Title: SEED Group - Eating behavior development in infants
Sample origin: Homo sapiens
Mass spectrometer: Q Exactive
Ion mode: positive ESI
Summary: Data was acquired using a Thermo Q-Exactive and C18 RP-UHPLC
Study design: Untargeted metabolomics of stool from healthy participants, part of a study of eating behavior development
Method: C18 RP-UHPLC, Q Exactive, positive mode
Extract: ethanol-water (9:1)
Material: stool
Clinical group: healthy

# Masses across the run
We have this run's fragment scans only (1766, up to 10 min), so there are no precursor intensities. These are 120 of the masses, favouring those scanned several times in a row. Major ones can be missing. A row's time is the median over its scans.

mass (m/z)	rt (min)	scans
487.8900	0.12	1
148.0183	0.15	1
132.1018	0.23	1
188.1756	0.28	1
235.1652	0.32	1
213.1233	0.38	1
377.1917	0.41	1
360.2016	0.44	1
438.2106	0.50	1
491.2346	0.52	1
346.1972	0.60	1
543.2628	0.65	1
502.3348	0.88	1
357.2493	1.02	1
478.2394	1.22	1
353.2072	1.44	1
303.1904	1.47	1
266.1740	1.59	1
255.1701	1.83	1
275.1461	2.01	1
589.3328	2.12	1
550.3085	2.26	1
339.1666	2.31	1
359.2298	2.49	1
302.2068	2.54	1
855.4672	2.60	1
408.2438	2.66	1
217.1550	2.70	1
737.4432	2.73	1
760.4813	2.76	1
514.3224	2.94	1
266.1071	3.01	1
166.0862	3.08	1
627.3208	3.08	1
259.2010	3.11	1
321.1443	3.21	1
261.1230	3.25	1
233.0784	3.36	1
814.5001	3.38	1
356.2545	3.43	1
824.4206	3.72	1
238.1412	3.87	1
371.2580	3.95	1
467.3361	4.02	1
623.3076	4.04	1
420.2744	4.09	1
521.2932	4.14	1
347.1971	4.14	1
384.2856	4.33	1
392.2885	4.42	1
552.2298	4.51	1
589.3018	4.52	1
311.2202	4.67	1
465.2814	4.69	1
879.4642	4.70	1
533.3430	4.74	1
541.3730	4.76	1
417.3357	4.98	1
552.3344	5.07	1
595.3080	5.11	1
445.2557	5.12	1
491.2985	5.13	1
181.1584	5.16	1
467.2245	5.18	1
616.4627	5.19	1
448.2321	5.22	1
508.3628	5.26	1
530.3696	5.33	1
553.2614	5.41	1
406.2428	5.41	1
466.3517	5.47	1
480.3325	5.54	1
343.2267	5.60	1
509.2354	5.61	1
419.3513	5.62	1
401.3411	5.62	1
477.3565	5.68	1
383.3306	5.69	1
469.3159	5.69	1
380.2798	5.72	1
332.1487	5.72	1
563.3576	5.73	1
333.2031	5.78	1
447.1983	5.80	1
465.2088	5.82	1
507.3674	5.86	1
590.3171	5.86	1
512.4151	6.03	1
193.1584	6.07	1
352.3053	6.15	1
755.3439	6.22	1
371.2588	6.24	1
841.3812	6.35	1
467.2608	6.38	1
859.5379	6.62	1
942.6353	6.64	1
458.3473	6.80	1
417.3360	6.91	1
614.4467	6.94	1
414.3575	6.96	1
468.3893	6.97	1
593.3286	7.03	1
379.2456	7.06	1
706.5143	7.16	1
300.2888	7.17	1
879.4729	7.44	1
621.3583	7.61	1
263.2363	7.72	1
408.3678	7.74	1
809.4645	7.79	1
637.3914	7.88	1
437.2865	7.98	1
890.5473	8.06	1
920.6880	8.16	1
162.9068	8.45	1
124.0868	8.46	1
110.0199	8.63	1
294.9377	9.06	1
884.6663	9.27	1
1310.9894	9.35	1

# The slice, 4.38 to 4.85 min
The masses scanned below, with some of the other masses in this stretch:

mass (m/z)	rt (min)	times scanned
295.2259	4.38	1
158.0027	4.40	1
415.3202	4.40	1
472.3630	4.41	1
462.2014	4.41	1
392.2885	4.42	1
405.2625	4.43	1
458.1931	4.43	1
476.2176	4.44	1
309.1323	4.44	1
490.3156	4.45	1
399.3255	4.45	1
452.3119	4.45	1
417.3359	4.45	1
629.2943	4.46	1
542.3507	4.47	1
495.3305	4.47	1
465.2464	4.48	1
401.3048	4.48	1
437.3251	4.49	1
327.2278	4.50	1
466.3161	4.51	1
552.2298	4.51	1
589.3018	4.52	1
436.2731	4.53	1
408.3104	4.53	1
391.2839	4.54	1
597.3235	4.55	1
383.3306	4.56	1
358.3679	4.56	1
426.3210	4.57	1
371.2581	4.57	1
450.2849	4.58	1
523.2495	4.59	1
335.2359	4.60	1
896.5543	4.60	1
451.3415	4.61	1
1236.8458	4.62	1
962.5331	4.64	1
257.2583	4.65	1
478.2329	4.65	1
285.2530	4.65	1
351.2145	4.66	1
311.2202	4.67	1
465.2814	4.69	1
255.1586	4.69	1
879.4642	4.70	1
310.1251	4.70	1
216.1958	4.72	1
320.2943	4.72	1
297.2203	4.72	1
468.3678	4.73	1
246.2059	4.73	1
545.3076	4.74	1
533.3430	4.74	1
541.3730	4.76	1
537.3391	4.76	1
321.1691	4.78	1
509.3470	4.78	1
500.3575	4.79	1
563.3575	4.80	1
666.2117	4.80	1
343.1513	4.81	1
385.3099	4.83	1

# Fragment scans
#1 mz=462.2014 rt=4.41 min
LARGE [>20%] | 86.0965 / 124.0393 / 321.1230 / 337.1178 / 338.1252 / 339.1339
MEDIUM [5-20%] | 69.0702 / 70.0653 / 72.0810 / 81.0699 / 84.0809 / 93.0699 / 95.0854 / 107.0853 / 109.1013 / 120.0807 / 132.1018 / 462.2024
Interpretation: Formula candidates: C26H28N3O5+ 0.60. The first would be C26H27N3O5 as [M+H]+. If C26H28N3O5+: peaks explained: 339.1339 C19H19N2O4+, 337.1178 C19H17N2O4+, 321.1230 C19H17N2O3+, 132.1018 C6H14NO2+, 124.0393 C6H6NO2+, 120.0807 C8H10N+, 109.1013 C8H13+, 107.0853 C8H11+, 95.0854 C7H11+, 93.0699 C7H9+, 86.0965 C5H12N+, 84.0809 C5H10N+, 81.0699 C6H9+, 72.0810 C4H10N+, 70.0653 C4H8N+, 69.0702 C5H9+. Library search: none.

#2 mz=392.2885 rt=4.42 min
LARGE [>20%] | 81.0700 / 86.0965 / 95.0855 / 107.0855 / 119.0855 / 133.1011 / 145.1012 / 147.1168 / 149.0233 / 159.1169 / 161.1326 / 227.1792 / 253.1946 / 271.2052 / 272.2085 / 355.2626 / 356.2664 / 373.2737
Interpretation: Neutral losses: 2 H2O to 356.2664. Low-mass fragments fit 161.1326 C12H17+, 159.1169 C12H15+, 147.1168 C11H15+, 145.1012 C11H13+, 133.1011 C10H13+, 119.0855 C9H11+, 107.0855 C8H11+, 95.0855 C7H11+, 86.0965 C5H12N+, 81.0700 C6H9+. No confident formula. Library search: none.

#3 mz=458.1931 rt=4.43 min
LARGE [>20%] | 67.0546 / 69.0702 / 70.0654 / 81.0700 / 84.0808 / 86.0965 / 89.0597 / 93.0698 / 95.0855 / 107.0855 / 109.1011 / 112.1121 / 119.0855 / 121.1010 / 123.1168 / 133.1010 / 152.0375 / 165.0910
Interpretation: C23H28N3O7+; most likely C23H27N3O7 as [M+H]+. No structure assigned. This scan alone may not settle the call. Estimated probability 0.89.
Peak assignments:
- m/z 165.0910 C10H13O2+
- m/z 133.1010 C10H13+
- m/z 123.1168 C9H15+
- m/z 121.1010 C9H13+
- m/z 119.0855 C9H11+
- m/z 112.1121 C7H14N+
- m/z 109.1011 C8H13+
- m/z 107.0855 C8H11+
- m/z 95.0855 C7H11+
- m/z 93.0698 C7H9+
- m/z 89.0597 C4H9O2+
- m/z 86.0965 C5H12N+
- m/z 84.0808 C5H10N+
- m/z 81.0700 C6H9+
- m/z 70.0654 C4H8N+
- m/z 69.0702 C5H9+
- m/z 67.0546 C5H7+

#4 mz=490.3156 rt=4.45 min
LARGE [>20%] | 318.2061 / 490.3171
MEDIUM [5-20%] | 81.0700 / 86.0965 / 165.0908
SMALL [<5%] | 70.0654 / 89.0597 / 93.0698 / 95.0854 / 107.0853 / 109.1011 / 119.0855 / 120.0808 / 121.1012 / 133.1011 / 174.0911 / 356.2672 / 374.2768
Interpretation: Tentatively Borrelidin, CC1CC(C)CC(C)C(O)C(C#N)=CC=CCC(C2CCCC2C(=O)O)OC(=O)CC(O)C(C)C1 (C28H43NO6, [M+H]+). Estimated probability 0.51.
Peak assignments:
- m/z 490.3171 C28H44NO6+ precursor
- m/z 318.2061 C19H28NO3+
- m/z 174.0911 C11H12NO+
- m/z 165.0908 C10H13O2+
- m/z 133.1011 C10H13+
- m/z 121.1012 C9H13+
- m/z 120.0808 C8H10N+
- m/z 119.0855 C9H11+
- m/z 109.1011 C8H13+
- m/z 107.0853 C8H11+
- m/z 95.0854 C7H11+
- m/z 93.0698 C7H9+
- m/z 86.0965 C5H12N+
- m/z 81.0700 C6H9+
- m/z 70.0654 C4H8N+
Chance of each structure for C28H43NO6 [M+H]+:
- Borrelidin, CC1CC(C)CC(C)C(O)C(C#N)=CC=CCC(C2CCCC2C(=O)O)OC(=O)CC(O)C(C)C1, p=0.51
- CC1=CCC(C(C)=Cc2coc(C)n2)OC(=O)CC(O)C(C)(C)C(=O)C(C)C(O)C(C)CC(C)C1, p=0.04
- CCC1C(=O)C(C)(C)C(O)CC(=O)OC(C(C)=Cc2coc(C)n2)CC=C(C)CCCC(C)C1O, p=0.03
- something else, p=0.42

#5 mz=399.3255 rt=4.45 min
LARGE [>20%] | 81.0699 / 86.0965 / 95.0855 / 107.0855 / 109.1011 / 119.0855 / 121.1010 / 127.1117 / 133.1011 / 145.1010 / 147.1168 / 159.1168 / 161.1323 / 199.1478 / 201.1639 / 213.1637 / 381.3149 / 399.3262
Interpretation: Neutral losses: H2O to 381.3149. Low-mass fragments fit 161.1323 C12H17+, 159.1168 C12H15+, 147.1168 C11H15+, 145.1010 C11H13+, 133.1011 C10H13+, 121.1010 C9H13+, 119.0855 C9H11+, 109.1011 C8H13+, 107.0855 C8H11+, 95.0855 C7H11+, 86.0965 C5H12N+, 81.0699 C6H9+. No confident formula. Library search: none.

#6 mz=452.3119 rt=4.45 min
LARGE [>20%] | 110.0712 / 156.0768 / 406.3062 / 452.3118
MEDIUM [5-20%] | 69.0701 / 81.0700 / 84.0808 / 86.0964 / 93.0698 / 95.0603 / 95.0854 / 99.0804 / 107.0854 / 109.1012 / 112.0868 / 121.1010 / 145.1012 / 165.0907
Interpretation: C24H42N3O5+; most likely C24H41N3O5 as [M+H]+. No structure assigned. This scan alone may not settle the call. Estimated probability 0.76.
Peak assignments:
- m/z 452.3118 C24H42N3O5+ precursor
- m/z 406.3062 C23H40N3O3+
- m/z 165.0907 C10H13O2+
- m/z 156.0768 C6H10N3O2+
- m/z 145.1012 C11H13+
- m/z 121.1010 C9H13+
- m/z 112.0868 C5H10N3+
- m/z 110.0712 C5H8N3+
- m/z 109.1012 C8H13+
- m/z 107.0854 C8H11+
- m/z 99.0804 C6H11O+
- m/z 95.0854 C7H11+
- m/z 95.0603 C5H7N2+
- m/z 93.0698 C7H9+
- m/z 86.0964 C5H12N+
- m/z 84.0808 C5H10N+
- m/z 81.0700 C6H9+
- m/z 69.0701 C5H9+

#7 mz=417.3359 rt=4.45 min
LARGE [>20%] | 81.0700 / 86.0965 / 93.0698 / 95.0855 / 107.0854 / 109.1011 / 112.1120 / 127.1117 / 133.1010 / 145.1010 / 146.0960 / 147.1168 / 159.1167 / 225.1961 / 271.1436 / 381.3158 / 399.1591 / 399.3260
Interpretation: Neutral losses: H2O to 399.3260, 2 H2O to 381.3158. Low-mass fragments fit 159.1167 C12H15+, 147.1168 C11H15+, 146.0960 C10H12N+, 145.1010 C11H13+, 133.1010 C10H13+, 127.1117 C8H15O+, 112.1120 C7H14N+, 109.1011 C8H13+, 107.0854 C8H11+, 95.0855 C7H11+, 93.0698 C7H9+, 86.0965 C5H12N+, 81.0700 C6H9+. No confident formula. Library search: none.

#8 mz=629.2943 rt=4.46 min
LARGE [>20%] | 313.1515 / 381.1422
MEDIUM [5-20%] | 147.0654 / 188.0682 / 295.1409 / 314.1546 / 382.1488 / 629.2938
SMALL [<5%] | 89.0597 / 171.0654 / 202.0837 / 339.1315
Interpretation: C33H42N4NaO7+; most likely C33H42N4O7 as [M+Na]+. No structure assigned. Estimated probability 0.83. Likely class: Tetrapyrroles and derivatives.
Peak assignments:
- m/z 629.2938 C33H42N4NaO7+ precursor
- m/z 202.0837 C10H13NNaO2+
- m/z 188.0682 C9H11NNaO2+
- m/z 171.0654 C8H11O4+
- m/z 147.0654 C6H11O4+

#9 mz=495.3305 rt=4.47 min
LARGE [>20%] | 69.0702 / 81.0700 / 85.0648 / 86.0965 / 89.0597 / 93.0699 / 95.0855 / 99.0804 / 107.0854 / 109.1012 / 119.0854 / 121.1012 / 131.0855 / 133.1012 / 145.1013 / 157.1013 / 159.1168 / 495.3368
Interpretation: Low-mass fragments fit 159.1168 C12H15+, 157.1013 C12H13+, 145.1013 C11H13+, 133.1012 C10H13+, 131.0855 C10H11+, 121.1012 C9H13+, 119.0854 C9H11+, 109.1012 C8H13+, 107.0854 C8H11+, 99.0804 C6H11O+, 95.0855 C7H11+, 93.0699 C7H9+, 89.0597 C4H9O2+, 86.0965 C5H12N+, 85.0648 C5H9O+, 81.0700 C6H9+, 69.0702 C5H9+. No confident formula. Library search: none.

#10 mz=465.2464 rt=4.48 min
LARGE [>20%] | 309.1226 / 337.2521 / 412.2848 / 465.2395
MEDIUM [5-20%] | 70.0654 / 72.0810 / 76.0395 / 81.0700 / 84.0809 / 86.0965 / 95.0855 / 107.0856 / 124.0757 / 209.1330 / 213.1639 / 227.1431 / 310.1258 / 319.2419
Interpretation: Low-mass fragments fit 124.0757 C7H10NO+, 107.0856 C8H11+, 95.0855 C7H11+, 86.0965 C5H12N+, 84.0809 C5H10N+, 81.0700 C6H9+, 76.0395 C2H6NO2+, 72.0810 C4H10N+, 70.0654 C4H8N+. No confident formula. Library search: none.

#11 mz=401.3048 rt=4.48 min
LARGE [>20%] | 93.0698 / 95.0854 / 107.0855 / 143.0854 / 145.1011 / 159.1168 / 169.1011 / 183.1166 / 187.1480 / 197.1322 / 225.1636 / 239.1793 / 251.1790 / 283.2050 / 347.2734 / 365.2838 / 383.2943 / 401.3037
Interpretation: Neutral losses: H2O to 383.2943, 2 H2O to 365.2838, 3 H2O to 347.2734. Low-mass fragments fit 169.1011 C13H13+, 159.1168 C12H15+, 145.1011 C11H13+, 143.0854 C11H11+, 107.0855 C8H11+, 95.0854 C7H11+, 93.0698 C7H9+. No confident formula. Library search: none.

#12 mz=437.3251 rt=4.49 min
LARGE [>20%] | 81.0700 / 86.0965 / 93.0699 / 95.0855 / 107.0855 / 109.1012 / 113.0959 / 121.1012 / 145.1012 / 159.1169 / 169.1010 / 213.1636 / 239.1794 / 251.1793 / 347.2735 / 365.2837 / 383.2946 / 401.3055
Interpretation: Neutral losses: 2 H2O to 401.3055, 3 H2O to 383.2946. Low-mass fragments fit 169.1010 C13H13+, 159.1169 C12H15+, 145.1012 C11H13+, 121.1012 C9H13+, 109.1012 C8H13+, 107.0855 C8H11+, 95.0855 C7H11+, 93.0699 C7H9+, 86.0965 C5H12N+, 81.0700 C6H9+. No confident formula. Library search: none.

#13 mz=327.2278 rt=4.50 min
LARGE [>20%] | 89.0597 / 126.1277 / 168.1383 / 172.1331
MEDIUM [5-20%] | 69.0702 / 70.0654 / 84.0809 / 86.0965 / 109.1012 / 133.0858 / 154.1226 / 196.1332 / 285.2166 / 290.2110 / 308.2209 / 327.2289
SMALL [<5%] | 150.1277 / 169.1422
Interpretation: C17H31N2O4+; most likely C17H30N2O4 as [M+H]+. No structure assigned. Estimated probability 0.76.
Peak assignments:
- m/z 327.2289 C17H31N2O4+ precursor
- m/z 285.2166 C15H29N2O3+
- m/z 196.1332 C11H18NO2+
- m/z 172.1331 C9H18NO2+
- m/z 168.1383 C10H18NO+
- m/z 154.1226 C9H16NO+
- m/z 150.1277 C10H16N+
- m/z 126.1277 C8H16N+
- m/z 109.1012 C8H13+
- m/z 86.0965 C5H12N+
- m/z 84.0809 C5H10N+
- m/z 70.0654 C4H8N+
- m/z 69.0702 C5H9+

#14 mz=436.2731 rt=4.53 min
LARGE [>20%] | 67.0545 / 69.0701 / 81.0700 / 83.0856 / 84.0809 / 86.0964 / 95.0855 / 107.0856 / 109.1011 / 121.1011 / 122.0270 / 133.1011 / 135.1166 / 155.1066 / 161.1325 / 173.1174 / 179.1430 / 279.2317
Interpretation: C21H42NO6S+; most likely C21H41NO6S as [M+H]+. No structure assigned. Estimated probability 0.90. Likely class: Fatty Acyls.
Peak assignments:
- m/z 279.2317 C18H31O2+
- m/z 179.1430 C12H19O+
- m/z 173.1174 C9H17O3+
- m/z 161.1325 C12H17+
- m/z 155.1066 C9H15O2+
- m/z 135.1166 C10H15+
- m/z 133.1011 C10H13+
- m/z 122.0270 C3H8NO2S+
- m/z 121.1011 C9H13+
- m/z 109.1011 C8H13+
- m/z 107.0856 C8H11+
- m/z 95.0855 C7H11+
- m/z 86.0964 C5H12N+
- m/z 84.0809 C5H10N+
- m/z 83.0856 C6H11+
- m/z 81.0700 C6H9+
- m/z 69.0701 C5H9+
- m/z 67.0545 C5H7+

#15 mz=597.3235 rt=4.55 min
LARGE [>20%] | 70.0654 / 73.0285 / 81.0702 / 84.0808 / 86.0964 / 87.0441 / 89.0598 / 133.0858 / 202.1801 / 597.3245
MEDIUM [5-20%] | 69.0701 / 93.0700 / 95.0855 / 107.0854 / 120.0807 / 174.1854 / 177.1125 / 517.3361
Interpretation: Low-mass fragments fit 174.1854 C10H24NO+, 120.0807 C8H10N+, 107.0854 C8H11+, 95.0855 C7H11+, 93.0700 C7H9+, 89.0598 C4H9O2+, 87.0441 C4H7O2+, 86.0964 C5H12N+, 84.0808 C5H10N+, 81.0702 C6H9+, 73.0285 C3H5O2+, 70.0654 C4H8N+, 69.0701 C5H9+. Formula candidates: C26H49N2O13+ 0.36. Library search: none.

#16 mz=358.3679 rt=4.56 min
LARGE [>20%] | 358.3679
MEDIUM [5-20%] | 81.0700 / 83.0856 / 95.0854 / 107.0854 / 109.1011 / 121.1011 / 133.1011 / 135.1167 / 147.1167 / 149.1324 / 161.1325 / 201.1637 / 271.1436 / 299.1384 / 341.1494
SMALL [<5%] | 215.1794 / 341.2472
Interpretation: Low-mass fragments fit 149.1324 C11H17+, 147.1167 C11H15+, 135.1167 C10H15+, 133.1011 C10H13+, 121.1011 C9H13+, 109.1011 C8H13+, 107.0854 C8H11+, 95.0854 C7H11+, 83.0856 C6H11+, 81.0700 C6H9+. No confident formula. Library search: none.

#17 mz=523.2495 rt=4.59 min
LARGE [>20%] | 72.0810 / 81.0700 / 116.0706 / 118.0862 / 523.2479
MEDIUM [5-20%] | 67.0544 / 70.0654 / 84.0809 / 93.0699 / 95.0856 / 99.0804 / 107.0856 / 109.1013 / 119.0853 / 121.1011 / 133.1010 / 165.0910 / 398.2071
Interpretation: Formula candidates: C22H39N2O12+ 0.60. If C22H39N2O12+: fragments: 165.0910 C10H13O2+, 133.1010 C10H13+, 121.1011 C9H13+, 119.0853 C9H11+, 118.0862 C5H12NO2+, 116.0706 C5H10NO2+, 109.1013 C8H13+, 107.0856 C8H11+, 99.0804 C6H11O+, 95.0856 C7H11+, 93.0699 C7H9+, 84.0809 C5H10N+, 81.0700 C6H9+, 72.0810 C4H10N+, 70.0654 C4H8N+, 67.0544 C5H7+. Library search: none.

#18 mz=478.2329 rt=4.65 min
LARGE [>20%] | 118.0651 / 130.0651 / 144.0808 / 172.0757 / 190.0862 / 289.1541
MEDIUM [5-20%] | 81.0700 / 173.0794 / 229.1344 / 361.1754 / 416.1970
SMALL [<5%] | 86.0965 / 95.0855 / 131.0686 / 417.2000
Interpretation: Ion formula C27H32N3O5+; adduct and structure open. Estimated probability 0.96.
Peak assignments:
- m/z 416.1970 C25H26N3O3+
- m/z 361.1754 C19H25N2O5+
- m/z 289.1541 C16H21N2O3+
- m/z 229.1344 C14H17N2O+
- m/z 190.0862 C11H12NO2+
- m/z 172.0757 C11H10NO+
- m/z 144.0808 C10H10N+
- m/z 130.0651 C9H8N+
- m/z 118.0651 C8H8N+
- m/z 95.0855 C7H11+
- m/z 86.0965 C5H12N+
- m/z 81.0700 C6H9+

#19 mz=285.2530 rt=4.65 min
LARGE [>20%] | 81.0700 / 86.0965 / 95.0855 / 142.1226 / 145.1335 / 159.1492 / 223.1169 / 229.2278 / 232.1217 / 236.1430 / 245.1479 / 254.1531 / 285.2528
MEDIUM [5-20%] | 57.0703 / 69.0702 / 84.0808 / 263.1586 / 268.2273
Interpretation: C16H33N2O2+; most likely C16H32N2O2 as [M+H]+. No structure assigned. Estimated probability 0.91. Likely class: Carboxylic acids and derivatives.
Peak assignments:
- m/z 285.2528 C16H33N2O2+ precursor
- m/z 268.2273 C16H30NO2+
- m/z 229.2278 C13H29N2O+
- m/z 159.1492 C8H19N2O+
- m/z 145.1335 C7H17N2O+
- m/z 142.1226 C8H16NO+
- m/z 95.0855 C7H11+
- m/z 86.0965 C5H12N+
- m/z 84.0808 C5H10N+
- m/z 81.0700 C6H9+
- m/z 69.0702 C5H9+
- m/z 57.0703 C4H9+
Chance of each structure for C16H32N2O2 [M+H]+:
- CCCCCCCC(=O)NCCCCCNC(=O)CC (in silico), p=0.12
- something else, p=0.88

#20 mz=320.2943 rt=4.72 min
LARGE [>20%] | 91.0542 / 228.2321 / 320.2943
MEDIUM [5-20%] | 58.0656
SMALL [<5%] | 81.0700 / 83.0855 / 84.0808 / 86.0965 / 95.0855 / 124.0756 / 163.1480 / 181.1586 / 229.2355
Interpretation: C21H38NO+; most likely C21H38NO as [M]+. No structure assigned. Estimated probability 0.91.
Peak assignments:
- m/z 320.2943 C21H38NO+ precursor
- m/z 228.2321 C14H30NO+
- m/z 181.1586 C12H21O+
- m/z 163.1480 C12H19+
- m/z 124.0756 C7H10NO+
- m/z 95.0855 C7H11+
- m/z 91.0542 C7H7+
- m/z 86.0965 C5H12N+
- m/z 84.0808 C5H10N+
- m/z 83.0855 C6H11+
- m/z 81.0700 C6H9+
- m/z 58.0656 C3H8N+
Chance of each structure for C21H38NO [M]+:
- benzyl-(12-hydroxydodecyl)-dimethylazanium, C[N+](C)(CCCCCCCCCCCCO)Cc1ccccc1, p=0.49
- benzyl-(11-hydroxydodecyl)-dimethylazanium, CC(O)CCCCCCCCCC[N+](C)(C)Cc1ccccc1, p=0.08
- benzyl-(2-hydroxydodecyl)-dimethylazanium, CCCCCCCCCCC(O)C[N+](C)(C)Cc1ccccc1, p=0.05
- something else, p=0.38

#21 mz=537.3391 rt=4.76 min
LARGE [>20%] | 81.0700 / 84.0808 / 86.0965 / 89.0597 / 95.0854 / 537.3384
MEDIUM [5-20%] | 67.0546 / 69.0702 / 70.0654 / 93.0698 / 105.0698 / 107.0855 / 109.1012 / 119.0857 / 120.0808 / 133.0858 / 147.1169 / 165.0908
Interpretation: Low-mass fragments fit 147.1169 C11H15+, 120.0808 C8H10N+, 119.0857 C9H11+, 109.1012 C8H13+, 107.0855 C8H11+, 105.0698 C8H9+, 95.0854 C7H11+, 93.0698 C7H9+, 89.0597 C4H9O2+, 86.0965 C5H12N+, 84.0808 C5H10N+, 81.0700 C6H9+, 70.0654 C4H8N+, 69.0702 C5H9+, 67.0546 C5H7+. No confident formula. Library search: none.

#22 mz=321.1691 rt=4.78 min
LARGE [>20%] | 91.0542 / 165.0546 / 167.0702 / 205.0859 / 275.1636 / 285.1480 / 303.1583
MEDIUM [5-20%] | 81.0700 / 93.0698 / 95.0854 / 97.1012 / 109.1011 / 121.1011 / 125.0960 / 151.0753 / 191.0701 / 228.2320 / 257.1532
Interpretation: Ion formula C18H25O5+; adduct and structure open. Estimated probability 0.93.
Peak assignments:
- m/z 303.1583 C18H23O4+
- m/z 285.1480 C18H21O3+
- m/z 275.1636 C17H23O3+
- m/z 257.1532 C17H21O2+
- m/z 205.0859 C12H13O3+
- m/z 191.0701 C11H11O3+
- m/z 167.0702 C9H11O3+
- m/z 165.0546 C9H9O3+
- m/z 151.0753 C9H11O2+
- m/z 125.0960 C8H13O+
- m/z 121.1011 C9H13+
- m/z 109.1011 C8H13+
- m/z 97.1012 C7H13+
- m/z 95.0854 C7H11+
- m/z 93.0698 C7H9+
- m/z 91.0542 C7H7+
- m/z 81.0700 C6H9+

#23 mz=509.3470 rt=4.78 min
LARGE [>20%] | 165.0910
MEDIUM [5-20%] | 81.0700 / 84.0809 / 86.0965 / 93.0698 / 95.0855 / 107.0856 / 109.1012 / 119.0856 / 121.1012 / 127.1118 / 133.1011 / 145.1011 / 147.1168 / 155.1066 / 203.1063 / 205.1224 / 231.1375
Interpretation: C29H49O7+; most likely C29H48O7 as [M+H]+. No structure assigned. Estimated probability 0.97. Likely class: Prenol lipids.
Peak assignments:
- m/z 231.1375 C15H19O2+
- m/z 205.1224 C13H17O2+
- m/z 203.1063 C13H15O2+
- m/z 165.0910 C10H13O2+
- m/z 155.1066 C9H15O2+
- m/z 147.1168 C11H15+
- m/z 145.1011 C11H13+
- m/z 133.1011 C10H13+
- m/z 127.1118 C8H15O+
- m/z 121.1012 C9H13+
- m/z 119.0856 C9H11+
- m/z 109.1012 C8H13+
- m/z 107.0856 C8H11+
- m/z 95.0855 C7H11+
- m/z 93.0698 C7H9+
- m/z 81.0700 C6H9+

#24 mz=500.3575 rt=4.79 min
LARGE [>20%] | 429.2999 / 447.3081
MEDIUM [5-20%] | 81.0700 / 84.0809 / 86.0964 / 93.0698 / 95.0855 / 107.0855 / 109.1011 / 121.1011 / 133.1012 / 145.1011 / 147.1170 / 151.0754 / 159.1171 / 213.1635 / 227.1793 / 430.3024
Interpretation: C27H50NO7+; most likely C27H46O7 as [M+NH4]+. No structure assigned. Estimated probability 0.93.
Peak assignments:
- m/z 447.3081 C27H43O5+
- m/z 429.2999 C27H41O4+
- m/z 227.1793 C17H23+
- m/z 213.1635 C16H21+
- m/z 159.1171 C12H15+
- m/z 151.0754 C9H11O2+
- m/z 147.1170 C11H15+
- m/z 145.1011 C11H13+
- m/z 133.1012 C10H13+
- m/z 121.1011 C9H13+
- m/z 109.1011 C8H13+
- m/z 107.0855 C8H11+
- m/z 95.0855 C7H11+
- m/z 93.0698 C7H9+
- m/z 81.0700 C6H9+

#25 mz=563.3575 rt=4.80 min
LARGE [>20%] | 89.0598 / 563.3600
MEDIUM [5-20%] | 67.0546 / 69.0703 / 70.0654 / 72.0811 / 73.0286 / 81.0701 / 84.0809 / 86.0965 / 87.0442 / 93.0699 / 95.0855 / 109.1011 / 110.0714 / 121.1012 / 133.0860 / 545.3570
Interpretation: Low-mass fragments fit 133.0860 C6H13O3+, 121.1012 C9H13+, 109.1011 C8H13+, 95.0855 C7H11+, 93.0699 C7H9+, 89.0598 C4H9O2+, 87.0442 C4H7O2+, 86.0965 C5H12N+, 84.0809 C5H10N+, 81.0701 C6H9+, 73.0286 C3H5O2+, 72.0811 C4H10N+, 70.0654 C4H8N+, 69.0703 C5H9+, 67.0546 C5H7+. No confident formula. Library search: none.

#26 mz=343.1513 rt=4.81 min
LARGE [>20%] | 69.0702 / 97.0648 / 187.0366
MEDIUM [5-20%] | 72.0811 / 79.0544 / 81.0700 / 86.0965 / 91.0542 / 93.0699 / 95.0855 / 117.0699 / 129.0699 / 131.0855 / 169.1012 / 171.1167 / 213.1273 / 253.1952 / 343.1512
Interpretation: Low-mass fragments fit 171.1167 C13H15+, 169.1012 C13H13+, 131.0855 C10H11+, 129.0699 C10H9+, 117.0699 C9H9+, 97.0648 C6H9O+, 95.0855 C7H11+, 93.0699 C7H9+, 91.0542 C7H7+, 86.0965 C5H12N+, 81.0700 C6H9+, 79.0544 C6H7+, 72.0811 C4H10N+, 69.0702 C5H9+. No confident formula. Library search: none.

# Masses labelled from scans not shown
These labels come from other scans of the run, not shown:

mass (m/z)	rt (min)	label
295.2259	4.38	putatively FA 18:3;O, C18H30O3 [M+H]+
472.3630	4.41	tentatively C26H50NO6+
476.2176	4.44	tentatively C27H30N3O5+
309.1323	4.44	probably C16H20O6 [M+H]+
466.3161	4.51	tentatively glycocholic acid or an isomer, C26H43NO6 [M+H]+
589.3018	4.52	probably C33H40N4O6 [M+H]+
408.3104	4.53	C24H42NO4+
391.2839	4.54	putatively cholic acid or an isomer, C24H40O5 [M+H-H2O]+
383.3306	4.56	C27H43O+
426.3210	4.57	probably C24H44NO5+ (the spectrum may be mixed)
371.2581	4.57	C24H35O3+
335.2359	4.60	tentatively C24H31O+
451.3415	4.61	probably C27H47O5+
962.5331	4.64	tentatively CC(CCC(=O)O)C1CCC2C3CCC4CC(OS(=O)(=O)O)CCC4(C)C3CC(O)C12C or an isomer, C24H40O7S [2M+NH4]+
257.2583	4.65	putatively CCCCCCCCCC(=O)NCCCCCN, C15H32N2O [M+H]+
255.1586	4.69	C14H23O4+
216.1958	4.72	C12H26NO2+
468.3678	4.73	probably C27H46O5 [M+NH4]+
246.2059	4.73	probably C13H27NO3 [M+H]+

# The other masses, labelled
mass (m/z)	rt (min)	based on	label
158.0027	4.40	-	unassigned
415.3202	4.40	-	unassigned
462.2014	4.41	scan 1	unassigned
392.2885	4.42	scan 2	unassigned
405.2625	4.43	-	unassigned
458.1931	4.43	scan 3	probably C23H27N3O7 [M+H]+
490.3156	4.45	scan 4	tentatively Borrelidin, C28H43NO6 [M+H]+
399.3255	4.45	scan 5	unassigned
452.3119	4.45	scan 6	probably C24H41N3O5 [M+H]+
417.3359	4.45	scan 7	unassigned
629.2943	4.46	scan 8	probably C33H42N4O7 [M+Na]+
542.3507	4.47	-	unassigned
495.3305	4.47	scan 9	unassigned
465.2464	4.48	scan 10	unassigned
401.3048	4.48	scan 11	unassigned
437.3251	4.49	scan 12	unassigned
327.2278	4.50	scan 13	probably C17H30N2O4 [M+H]+
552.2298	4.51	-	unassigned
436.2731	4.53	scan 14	probably C21H41NO6S [M+H]+
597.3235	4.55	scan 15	unassigned
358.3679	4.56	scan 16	unassigned
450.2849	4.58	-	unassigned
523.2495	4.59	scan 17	unassigned
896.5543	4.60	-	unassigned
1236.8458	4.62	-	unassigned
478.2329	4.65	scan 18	C27H32N3O5+
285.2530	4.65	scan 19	probably C16H32N2O2 [M+H]+
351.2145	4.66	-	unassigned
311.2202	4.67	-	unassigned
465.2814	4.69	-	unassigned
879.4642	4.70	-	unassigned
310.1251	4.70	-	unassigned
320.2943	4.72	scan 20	probably C21H38NO [M]+
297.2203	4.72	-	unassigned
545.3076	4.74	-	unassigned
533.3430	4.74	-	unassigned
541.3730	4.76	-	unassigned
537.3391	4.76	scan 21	unassigned
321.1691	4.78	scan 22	C18H25O5+
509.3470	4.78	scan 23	probably C29H48O7 [M+H]+
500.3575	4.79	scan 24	probably C27H46O7 [M+NH4]+
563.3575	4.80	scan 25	unassigned
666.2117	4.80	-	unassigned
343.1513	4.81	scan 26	unassigned
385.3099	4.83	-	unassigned